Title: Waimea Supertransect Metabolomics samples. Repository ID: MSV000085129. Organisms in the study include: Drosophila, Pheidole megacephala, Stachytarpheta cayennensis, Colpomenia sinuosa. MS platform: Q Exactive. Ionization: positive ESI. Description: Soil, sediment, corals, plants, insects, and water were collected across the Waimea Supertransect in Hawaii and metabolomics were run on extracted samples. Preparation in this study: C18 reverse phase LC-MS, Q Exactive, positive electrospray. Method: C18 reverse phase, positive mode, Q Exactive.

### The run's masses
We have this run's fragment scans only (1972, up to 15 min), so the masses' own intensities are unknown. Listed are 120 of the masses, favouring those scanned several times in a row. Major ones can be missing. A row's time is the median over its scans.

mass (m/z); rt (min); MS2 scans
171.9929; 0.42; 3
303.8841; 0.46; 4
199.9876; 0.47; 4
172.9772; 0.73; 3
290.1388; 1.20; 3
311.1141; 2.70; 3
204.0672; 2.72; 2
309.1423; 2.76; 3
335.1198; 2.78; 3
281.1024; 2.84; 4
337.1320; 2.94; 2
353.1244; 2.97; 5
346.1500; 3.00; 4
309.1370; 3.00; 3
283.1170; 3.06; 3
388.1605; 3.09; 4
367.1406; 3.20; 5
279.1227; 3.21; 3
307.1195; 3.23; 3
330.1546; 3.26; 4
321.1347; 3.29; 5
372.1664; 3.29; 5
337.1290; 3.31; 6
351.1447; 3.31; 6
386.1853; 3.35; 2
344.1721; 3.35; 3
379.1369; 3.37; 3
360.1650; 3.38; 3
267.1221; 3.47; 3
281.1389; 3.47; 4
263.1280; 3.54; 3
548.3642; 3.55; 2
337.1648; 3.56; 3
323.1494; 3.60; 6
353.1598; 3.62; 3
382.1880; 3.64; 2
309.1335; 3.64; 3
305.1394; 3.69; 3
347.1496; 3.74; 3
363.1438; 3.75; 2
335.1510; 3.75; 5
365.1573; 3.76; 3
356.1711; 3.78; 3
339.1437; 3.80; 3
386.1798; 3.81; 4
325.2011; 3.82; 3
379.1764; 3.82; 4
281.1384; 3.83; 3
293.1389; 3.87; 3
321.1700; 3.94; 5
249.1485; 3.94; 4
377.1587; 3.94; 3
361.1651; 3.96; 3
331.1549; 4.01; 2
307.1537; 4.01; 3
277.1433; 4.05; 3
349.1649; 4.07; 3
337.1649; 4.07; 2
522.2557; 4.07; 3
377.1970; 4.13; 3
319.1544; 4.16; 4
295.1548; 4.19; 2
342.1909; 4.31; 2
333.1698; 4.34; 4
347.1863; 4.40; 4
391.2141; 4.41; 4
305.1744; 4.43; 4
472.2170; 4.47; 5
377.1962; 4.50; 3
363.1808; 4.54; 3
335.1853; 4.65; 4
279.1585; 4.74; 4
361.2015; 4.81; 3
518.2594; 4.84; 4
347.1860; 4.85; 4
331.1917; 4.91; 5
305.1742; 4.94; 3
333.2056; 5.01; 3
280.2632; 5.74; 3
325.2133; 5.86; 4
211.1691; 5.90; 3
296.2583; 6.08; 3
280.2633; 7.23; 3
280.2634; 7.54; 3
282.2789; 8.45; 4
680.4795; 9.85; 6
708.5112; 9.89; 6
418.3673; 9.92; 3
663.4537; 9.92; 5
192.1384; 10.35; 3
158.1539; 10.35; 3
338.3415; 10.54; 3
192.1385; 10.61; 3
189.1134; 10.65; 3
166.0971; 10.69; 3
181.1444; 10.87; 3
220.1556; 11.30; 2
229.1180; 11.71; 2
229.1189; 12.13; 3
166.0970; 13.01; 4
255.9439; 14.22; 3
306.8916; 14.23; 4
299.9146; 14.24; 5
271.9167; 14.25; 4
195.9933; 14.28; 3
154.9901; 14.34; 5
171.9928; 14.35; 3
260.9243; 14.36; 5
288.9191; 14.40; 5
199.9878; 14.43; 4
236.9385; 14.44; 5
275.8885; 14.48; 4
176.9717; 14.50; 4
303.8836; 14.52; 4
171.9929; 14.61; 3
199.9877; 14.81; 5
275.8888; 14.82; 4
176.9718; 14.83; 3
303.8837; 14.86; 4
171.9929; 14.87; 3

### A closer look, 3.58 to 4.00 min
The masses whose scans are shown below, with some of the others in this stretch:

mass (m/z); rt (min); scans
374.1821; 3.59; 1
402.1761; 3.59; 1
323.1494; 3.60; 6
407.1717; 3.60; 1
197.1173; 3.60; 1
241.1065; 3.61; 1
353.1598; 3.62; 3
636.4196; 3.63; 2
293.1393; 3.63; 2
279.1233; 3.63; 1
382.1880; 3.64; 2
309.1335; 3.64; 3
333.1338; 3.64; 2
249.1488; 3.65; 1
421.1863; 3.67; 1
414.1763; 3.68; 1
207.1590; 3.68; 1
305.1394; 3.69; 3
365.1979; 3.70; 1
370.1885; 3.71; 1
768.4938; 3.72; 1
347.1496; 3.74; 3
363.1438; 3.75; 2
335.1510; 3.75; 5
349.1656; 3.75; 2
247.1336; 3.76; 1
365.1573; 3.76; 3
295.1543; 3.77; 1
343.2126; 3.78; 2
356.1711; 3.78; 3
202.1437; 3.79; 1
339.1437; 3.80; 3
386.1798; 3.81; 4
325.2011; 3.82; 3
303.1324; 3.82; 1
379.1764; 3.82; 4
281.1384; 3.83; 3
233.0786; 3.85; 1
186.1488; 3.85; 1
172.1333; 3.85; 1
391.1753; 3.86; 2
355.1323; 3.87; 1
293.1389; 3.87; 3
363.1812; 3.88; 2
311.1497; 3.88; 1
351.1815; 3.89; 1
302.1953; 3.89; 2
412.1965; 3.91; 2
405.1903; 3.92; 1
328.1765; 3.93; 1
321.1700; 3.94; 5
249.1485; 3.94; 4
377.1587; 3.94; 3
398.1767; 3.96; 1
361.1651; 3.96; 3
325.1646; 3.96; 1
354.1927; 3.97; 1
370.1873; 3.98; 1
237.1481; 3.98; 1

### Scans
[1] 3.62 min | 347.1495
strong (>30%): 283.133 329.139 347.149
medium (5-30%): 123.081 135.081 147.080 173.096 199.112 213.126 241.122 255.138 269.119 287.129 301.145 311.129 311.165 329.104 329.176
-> Assigned ions: 329.139 C19H21O5+, 283.133 C18H19O3+. Ion formula C19H23O6+; adduct and structure open. Confidence 1.00.

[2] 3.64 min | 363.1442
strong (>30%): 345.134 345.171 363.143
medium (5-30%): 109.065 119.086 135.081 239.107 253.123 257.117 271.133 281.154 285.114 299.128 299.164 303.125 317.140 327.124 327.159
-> Neutral losses: H2O to 345.134, 2 H2O to 327.124, CH2O2 to 317.140, CH2O2 + H2O to 299.128. Fragments: 345.134 C19H21O6+, 327.124 C19H19O5+, 317.140 C18H21O5+, 299.128 C18H19O4+, 285.114 C17H17O4+, 271.133 C17H19O3+. Ion C19H23O7+, likely [M+H]+ of C19H22O7; structure open. Confidence 0.78.
Candidates for C19H22O7 [M+H]+, with the chance of each:
  Nagilactone C, CC(C)c1oc(=O)cc2c1C(O)C1OC(=O)C3(C)C(O)C4OC4C2(C)C13 (0.15)
  something else (0.85)

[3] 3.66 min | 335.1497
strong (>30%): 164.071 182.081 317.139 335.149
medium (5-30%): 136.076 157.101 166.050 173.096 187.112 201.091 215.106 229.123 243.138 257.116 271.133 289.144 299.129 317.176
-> Neutral losses: H2O to 317.139, 2 H2O to 299.129, CH2O2 to 289.144, C6H10O5 to 173.096. Assigned product ions: 317.139 C18H21O5+, 299.129 C18H19O4+, 289.144 C17H21O4+, 271.133 C17H19O3+, 243.138 C16H19O2+, 229.123 C15H17O2+. Ion formula C18H23O6+; adduct and structure open.

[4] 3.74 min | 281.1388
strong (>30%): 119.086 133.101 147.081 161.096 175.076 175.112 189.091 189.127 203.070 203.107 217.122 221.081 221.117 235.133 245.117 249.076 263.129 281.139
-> Assigned ions: 263.129 C15H19O4+, 235.133 C14H19O3+, 221.117 C13H17O3+, 217.122 C14H17O2+, 203.107 C13H15O2+, 175.112 C12H15O+. Ion C15H21O5+, likely [M+H]+ of C15H20O5; structure open. Confidence 0.91.

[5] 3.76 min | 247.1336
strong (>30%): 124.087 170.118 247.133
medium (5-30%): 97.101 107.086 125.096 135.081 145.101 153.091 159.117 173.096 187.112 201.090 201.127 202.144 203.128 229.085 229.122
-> Assigned product ions: 201.127 C14H17O+, 187.112 C13H15O+, 159.117 C12H15+, 153.091 C9H13O2+, 135.081 C9H11O+, 125.096 C8H13O+. Ion formula probably C15H19O3+.

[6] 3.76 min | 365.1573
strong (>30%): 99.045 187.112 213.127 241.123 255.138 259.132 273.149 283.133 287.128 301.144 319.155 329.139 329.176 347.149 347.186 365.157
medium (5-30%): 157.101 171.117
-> Assigned ions: 347.149 C19H23O6+, 329.139 C19H21O5+, 319.155 C18H23O5+, 301.144 C18H21O4+. Ion C19H25O7+, likely [M+H]+ of C19H24O7; structure open. Confidence 0.93.

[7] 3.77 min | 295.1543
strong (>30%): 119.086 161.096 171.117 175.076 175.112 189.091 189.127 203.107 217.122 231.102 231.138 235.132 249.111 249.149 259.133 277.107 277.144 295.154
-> Neutral losses: H2O to 277.144, 2 H2O to 259.133, CH2O2 to 249.149. Peaks explained: 277.144 C16H21O4+, 231.138 C15H19O2+. Ion C16H23O5+, likely [M+H]+ of C16H22O5; structure open. Confidence 0.77.

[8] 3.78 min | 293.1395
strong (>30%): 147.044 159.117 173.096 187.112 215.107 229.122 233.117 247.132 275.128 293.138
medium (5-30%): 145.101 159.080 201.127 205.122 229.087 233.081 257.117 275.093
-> Fragment formulas: 275.128 C16H19O4+, 233.117 C14H17O3+, 229.122 C15H17O2+, 187.112 C13H15O+. Ion formula C16H21O5+; adduct and structure open. Confidence 1.00.

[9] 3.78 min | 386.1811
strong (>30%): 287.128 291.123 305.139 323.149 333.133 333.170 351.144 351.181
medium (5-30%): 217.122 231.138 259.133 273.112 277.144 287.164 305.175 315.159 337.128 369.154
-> Fragment formulas: 351.144 C18H23O7+, 305.139 C17H21O5+. Ion C18H28NO8+, likely [M+NH4]+ of C18H24O8; structure open. Confidence 0.95.

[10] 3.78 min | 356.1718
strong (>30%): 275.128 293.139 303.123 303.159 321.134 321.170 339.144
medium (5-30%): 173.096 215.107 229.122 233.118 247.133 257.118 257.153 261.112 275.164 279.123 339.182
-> Peaks explained: 339.144 C17H23O7+, 321.134 C17H21O6+, 303.123 C17H19O5+, 293.139 C16H21O5+, 275.128 C16H19O4+, 261.112 C15H17O4+. Ion C17H26NO7+, likely [M+NH4]+ of C17H22O7; structure open. Confidence 0.98.

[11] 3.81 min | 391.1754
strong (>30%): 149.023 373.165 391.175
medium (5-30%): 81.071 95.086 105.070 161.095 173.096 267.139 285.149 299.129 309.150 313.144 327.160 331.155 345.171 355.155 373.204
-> Peaks explained: 373.165 C21H25O6+, 149.023 C8H5O3+. Ion C21H27O7+, likely [M+H]+ of C21H26O7; structure open. Confidence 0.84.

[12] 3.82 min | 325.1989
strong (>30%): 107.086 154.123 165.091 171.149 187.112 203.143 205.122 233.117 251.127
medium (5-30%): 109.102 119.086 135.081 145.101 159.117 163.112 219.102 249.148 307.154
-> Assigned ions: 205.122 C13H17O2+, 203.143 C14H19O+. Ion C18H29O5+, likely [M+H]+ of C18H28O5; structure open. Confidence 0.79.

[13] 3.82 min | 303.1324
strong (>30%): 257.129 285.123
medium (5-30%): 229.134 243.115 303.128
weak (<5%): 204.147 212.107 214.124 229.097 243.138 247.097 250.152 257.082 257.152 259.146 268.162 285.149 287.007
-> Neutral losses: H2O to 285.123, CH2O2 to 257.129. Ion C16H19N2O4+, likely [M+H]+ of C16H18N2O4; structure open. This scan alone may not settle the call. Confidence 0.85.
Candidates for C16H18N2O4 [M+H]+, with the chance of each:
  C=CC1=C(C)C(=CC2=C(C)C(CCC(=O)O)C(=O)N2)NC1=O (0.09)
  C=CC1=C(C)C(=O)NC1=CC1=C(C)C(CCC(=O)O)C(=O)N1 (0.04)
  something else (0.87)

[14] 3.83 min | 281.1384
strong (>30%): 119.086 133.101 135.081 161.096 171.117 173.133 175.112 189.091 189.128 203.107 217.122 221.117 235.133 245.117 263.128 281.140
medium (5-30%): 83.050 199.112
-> Fragment formulas: 263.128 C15H19O4+, 245.117 C15H17O3+, 235.133 C14H19O3+, 217.122 C14H17O2+, 175.112 C12H15O+, 171.117 C13H15+. Ion formula C15H21O5+; adduct and structure open. Confidence 1.00.

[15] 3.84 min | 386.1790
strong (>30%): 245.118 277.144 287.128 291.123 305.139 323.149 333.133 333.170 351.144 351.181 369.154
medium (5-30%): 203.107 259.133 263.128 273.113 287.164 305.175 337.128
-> Fragment formulas: 351.144 C18H23O7+, 333.133 C18H21O6+, 305.139 C17H21O5+. Ion C18H28NO8+, likely [M+NH4]+ of C18H24O8; structure open. Confidence 0.95.

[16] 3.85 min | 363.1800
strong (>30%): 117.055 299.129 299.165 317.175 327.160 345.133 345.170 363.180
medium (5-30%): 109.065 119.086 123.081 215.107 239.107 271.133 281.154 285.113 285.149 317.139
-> Neutral losses: H2O to 345.170, 2 H2O to 327.160, CH2O2 to 317.175, CH2O2 + H2O to 299.165. Ion formula C20H27O6+; adduct and structure open. This scan alone may not settle the call. Confidence 0.98.

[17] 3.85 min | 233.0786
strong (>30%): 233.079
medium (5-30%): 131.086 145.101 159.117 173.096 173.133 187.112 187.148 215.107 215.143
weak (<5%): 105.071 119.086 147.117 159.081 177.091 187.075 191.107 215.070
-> Assigned ions: 131.086 C10H11+, 119.086 C9H11+. Ion C11H14NaO4+, likely [M+Na]+ of C11H14O4; structure open.

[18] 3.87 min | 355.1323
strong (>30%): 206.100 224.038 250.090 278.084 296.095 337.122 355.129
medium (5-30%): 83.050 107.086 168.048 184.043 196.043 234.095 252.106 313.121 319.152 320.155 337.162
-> Neutral losses: H2O to 337.122. Formula candidates: C16H23N2O5S+ 0.52. If right, neutral C16H22N2O5S, [M+H]+. If C16H23N2O5S+: fragment formulas: 337.122 C16H21N2O4S+, 296.095 C14H18NO4S+, 224.038 C10H10NO3S+.

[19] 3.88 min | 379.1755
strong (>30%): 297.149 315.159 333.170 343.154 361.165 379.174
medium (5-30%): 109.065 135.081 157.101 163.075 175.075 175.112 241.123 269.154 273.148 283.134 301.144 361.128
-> Peaks explained: 361.165 C20H25O6+, 343.154 C20H23O5+, 333.170 C19H25O5+, 315.159 C19H23O4+, 297.149 C19H21O3+, 269.154 C18H21O2+. Ion C20H27O7+, likely [M+H]+ of C20H26O7; structure open. Confidence 0.93.

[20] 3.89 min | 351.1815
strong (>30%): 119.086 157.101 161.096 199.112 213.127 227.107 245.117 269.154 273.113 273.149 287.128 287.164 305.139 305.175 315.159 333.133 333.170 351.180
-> Peaks explained: 333.170 C19H25O5+, 287.164 C18H23O3+. Ion C19H27O6+, likely [M+H]+ of C19H26O6; structure open. Confidence 0.86.

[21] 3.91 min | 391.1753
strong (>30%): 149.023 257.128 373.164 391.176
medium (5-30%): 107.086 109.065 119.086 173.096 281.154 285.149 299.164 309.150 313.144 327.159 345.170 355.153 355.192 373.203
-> Assigned ions: 355.153 C21H23O5+, 327.159 C20H23O4+, 149.023 C8H5O3+. Ion C21H27O7+, likely [M+H]+ of C21H26O7; structure open. Confidence 0.90.
Candidates for C21H26O7 [M+H]+, with the chance of each:
  Salvinorin B, COC(=O)C1CC(O)C(=O)C2C1(C)CCC1C(=O)OC(c3ccoc3)CC12C (0.24)
  something else (0.76)

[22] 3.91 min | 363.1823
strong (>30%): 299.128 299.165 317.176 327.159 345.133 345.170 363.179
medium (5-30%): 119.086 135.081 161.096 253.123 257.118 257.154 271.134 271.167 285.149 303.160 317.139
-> Assigned ions: 345.170 C20H25O5+, 299.165 C19H23O3+. Ion C20H27O6+, likely [M+H]+ of C20H26O6; structure open. Confidence 0.94.

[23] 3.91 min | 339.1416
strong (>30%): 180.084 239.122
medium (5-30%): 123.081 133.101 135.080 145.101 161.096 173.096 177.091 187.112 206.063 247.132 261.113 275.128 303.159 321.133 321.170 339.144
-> Elutes with scan 10, and together they fit one molecule, C17H22O7, as [M+NH4]+ there and [M+H]+ here. That would make the ion C17H23O7+.

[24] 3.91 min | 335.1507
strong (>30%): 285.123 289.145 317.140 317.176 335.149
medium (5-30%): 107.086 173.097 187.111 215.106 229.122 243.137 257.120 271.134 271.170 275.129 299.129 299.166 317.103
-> Assigned product ions: 317.140 C18H21O5+, 289.145 C17H21O4+, 271.134 C17H19O3+, 229.122 C15H17O2+. Ion formula C18H23O6+; adduct and structure open. Confidence 0.92.

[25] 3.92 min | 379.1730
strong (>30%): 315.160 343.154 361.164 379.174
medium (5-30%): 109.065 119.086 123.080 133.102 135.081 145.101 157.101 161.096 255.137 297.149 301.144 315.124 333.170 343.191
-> Probably not a sample metabolite as such: calcium adduct ion, CaC15H33NO5S+. Confidence 0.60.

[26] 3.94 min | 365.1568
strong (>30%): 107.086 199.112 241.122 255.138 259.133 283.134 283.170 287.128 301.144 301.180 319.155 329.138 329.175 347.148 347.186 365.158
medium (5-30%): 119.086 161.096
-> Neutral losses: H2O to 347.148, 2 H2O to 329.138. Assigned ions: 347.148 C19H23O6+, 301.144 C18H21O4+. Ion C19H25O7+, likely [M+H]+ of C19H24O7; structure open. Confidence 0.86.

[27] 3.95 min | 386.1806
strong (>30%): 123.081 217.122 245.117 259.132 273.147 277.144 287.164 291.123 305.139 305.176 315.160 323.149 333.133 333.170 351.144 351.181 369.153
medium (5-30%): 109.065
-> Assigned ions: 351.144 C18H23O7+, 333.133 C18H21O6+, 305.139 C17H21O5+. Ion C18H28NO8+, likely [M+NH4]+ of C18H24O8; structure open. Confidence 0.94.

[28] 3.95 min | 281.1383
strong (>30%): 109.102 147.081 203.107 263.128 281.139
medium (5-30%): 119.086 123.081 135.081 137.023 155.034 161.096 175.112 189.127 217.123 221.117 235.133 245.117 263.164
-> Ion C15H21O5+, likely [M+H]+ of C15H20O5; structure open. Confidence 0.83.

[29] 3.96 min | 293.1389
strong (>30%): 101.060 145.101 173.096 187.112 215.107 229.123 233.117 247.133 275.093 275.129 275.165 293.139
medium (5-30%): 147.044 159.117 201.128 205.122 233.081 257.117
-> Assigned product ions: 275.129 C16H19O4+, 247.133 C15H19O3+, 233.117 C14H17O3+, 229.123 C15H17O2+, 187.112 C13H15O+, 101.060 C5H9O2+. Ion formula C16H21O5+; adduct and structure open. Confidence 0.99.

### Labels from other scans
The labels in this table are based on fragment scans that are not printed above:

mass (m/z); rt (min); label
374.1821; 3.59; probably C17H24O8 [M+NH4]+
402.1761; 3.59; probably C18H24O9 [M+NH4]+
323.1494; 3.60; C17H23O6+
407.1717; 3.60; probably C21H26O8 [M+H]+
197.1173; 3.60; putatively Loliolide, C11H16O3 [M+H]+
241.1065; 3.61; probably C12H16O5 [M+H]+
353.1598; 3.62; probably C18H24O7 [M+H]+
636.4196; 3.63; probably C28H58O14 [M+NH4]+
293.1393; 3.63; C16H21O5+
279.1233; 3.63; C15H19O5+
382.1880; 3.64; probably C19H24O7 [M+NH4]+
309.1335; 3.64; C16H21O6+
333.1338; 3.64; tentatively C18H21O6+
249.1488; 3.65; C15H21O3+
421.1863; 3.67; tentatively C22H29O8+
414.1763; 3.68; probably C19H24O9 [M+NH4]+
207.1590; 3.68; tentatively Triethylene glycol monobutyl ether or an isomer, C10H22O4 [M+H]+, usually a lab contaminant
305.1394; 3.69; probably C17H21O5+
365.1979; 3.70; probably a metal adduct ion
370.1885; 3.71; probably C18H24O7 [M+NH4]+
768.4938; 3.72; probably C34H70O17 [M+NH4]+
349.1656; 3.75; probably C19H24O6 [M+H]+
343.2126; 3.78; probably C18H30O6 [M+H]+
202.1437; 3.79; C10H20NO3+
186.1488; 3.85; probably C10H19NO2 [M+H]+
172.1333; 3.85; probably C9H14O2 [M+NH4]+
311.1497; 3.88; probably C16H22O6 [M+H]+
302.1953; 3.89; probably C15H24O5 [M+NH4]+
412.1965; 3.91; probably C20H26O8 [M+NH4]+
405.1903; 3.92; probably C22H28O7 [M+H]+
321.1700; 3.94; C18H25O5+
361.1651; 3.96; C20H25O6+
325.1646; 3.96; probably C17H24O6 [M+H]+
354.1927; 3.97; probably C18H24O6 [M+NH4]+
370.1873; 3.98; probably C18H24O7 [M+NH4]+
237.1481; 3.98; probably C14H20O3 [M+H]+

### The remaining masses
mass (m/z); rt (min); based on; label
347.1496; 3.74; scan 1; C19H23O6+
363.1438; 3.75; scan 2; probably C19H22O7 [M+H]+
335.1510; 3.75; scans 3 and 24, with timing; probably [M+H-H2O]+ of the molecule that gives 370.1885 (C18H24O7)
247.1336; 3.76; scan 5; tentatively C15H19O3+
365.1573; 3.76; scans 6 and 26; probably C19H24O7 [M+H]+
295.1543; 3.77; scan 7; probably C16H22O5 [M+H]+
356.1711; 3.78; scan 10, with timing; probably [M+NH4]+ of the molecule that gives 339.1437 (C17H22O7)
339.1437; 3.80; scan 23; probably C17H22O7 [M+H]+
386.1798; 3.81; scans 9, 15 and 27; probably C18H24O8 [M+NH4]+
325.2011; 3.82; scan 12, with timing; probably [M+H-H2O]+ of the molecule that gives 343.2126 (C18H30O6)
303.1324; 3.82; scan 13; probably C16H18N2O4 [M+H]+
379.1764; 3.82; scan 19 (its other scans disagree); probably C20H26O7 [M+H]+
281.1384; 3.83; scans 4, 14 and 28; probably C15H20O5 [M+H]+
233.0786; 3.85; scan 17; probably C11H14O4 [M+Na]+
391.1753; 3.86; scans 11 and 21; probably C21H26O7 [M+H]+
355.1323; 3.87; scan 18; no label
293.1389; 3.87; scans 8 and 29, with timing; probably [M+H-H2O]+ of the molecule that gives 311.1497 (C16H22O6)
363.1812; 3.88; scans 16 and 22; probably C20H26O6 [M+H]+
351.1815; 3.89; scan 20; probably C19H26O6 [M+H]+
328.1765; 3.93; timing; probably [M+NH4]+ of the molecule that gives 311.1497 (C16H22O6)
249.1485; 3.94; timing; probably [M+H-2H2O]+ of the molecule that gives 302.1953 (C15H24O5)
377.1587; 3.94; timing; probably [M+H-H2O]+ of the molecule that gives 412.1965 (C20H26O8)
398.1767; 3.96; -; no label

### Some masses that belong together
- At 3.71 min, 2 masses probably come from one molecule, C18H24O7: 370.1885 [M+NH4]+ and 335.1510 [M+H-H2O]+.
- At 3.78 min, 2 masses probably come from one molecule, C18H30O6: 343.2126 [M+H]+ and 325.2011 [M+H-H2O]+.
- At 3.80 min, 2 masses probably come from one molecule, C17H22O7: 339.1437 [M+H]+ and 356.1711 [M+NH4]+.
- At 3.88 min, 3 masses probably come from one molecule, C16H22O6: 311.1497 [M+H]+, 328.1765 [M+NH4]+ and 293.1389 [M+H-H2O]+.
- At 3.89 min, 2 masses probably come from one molecule, C15H24O5: 302.1953 [M+NH4]+ and 249.1485 [M+H-2H2O]+.
- At 3.91 min, 2 masses probably come from one molecule, C20H26O8: 412.1965 [M+NH4]+ and 377.1587 [M+H-H2O]+.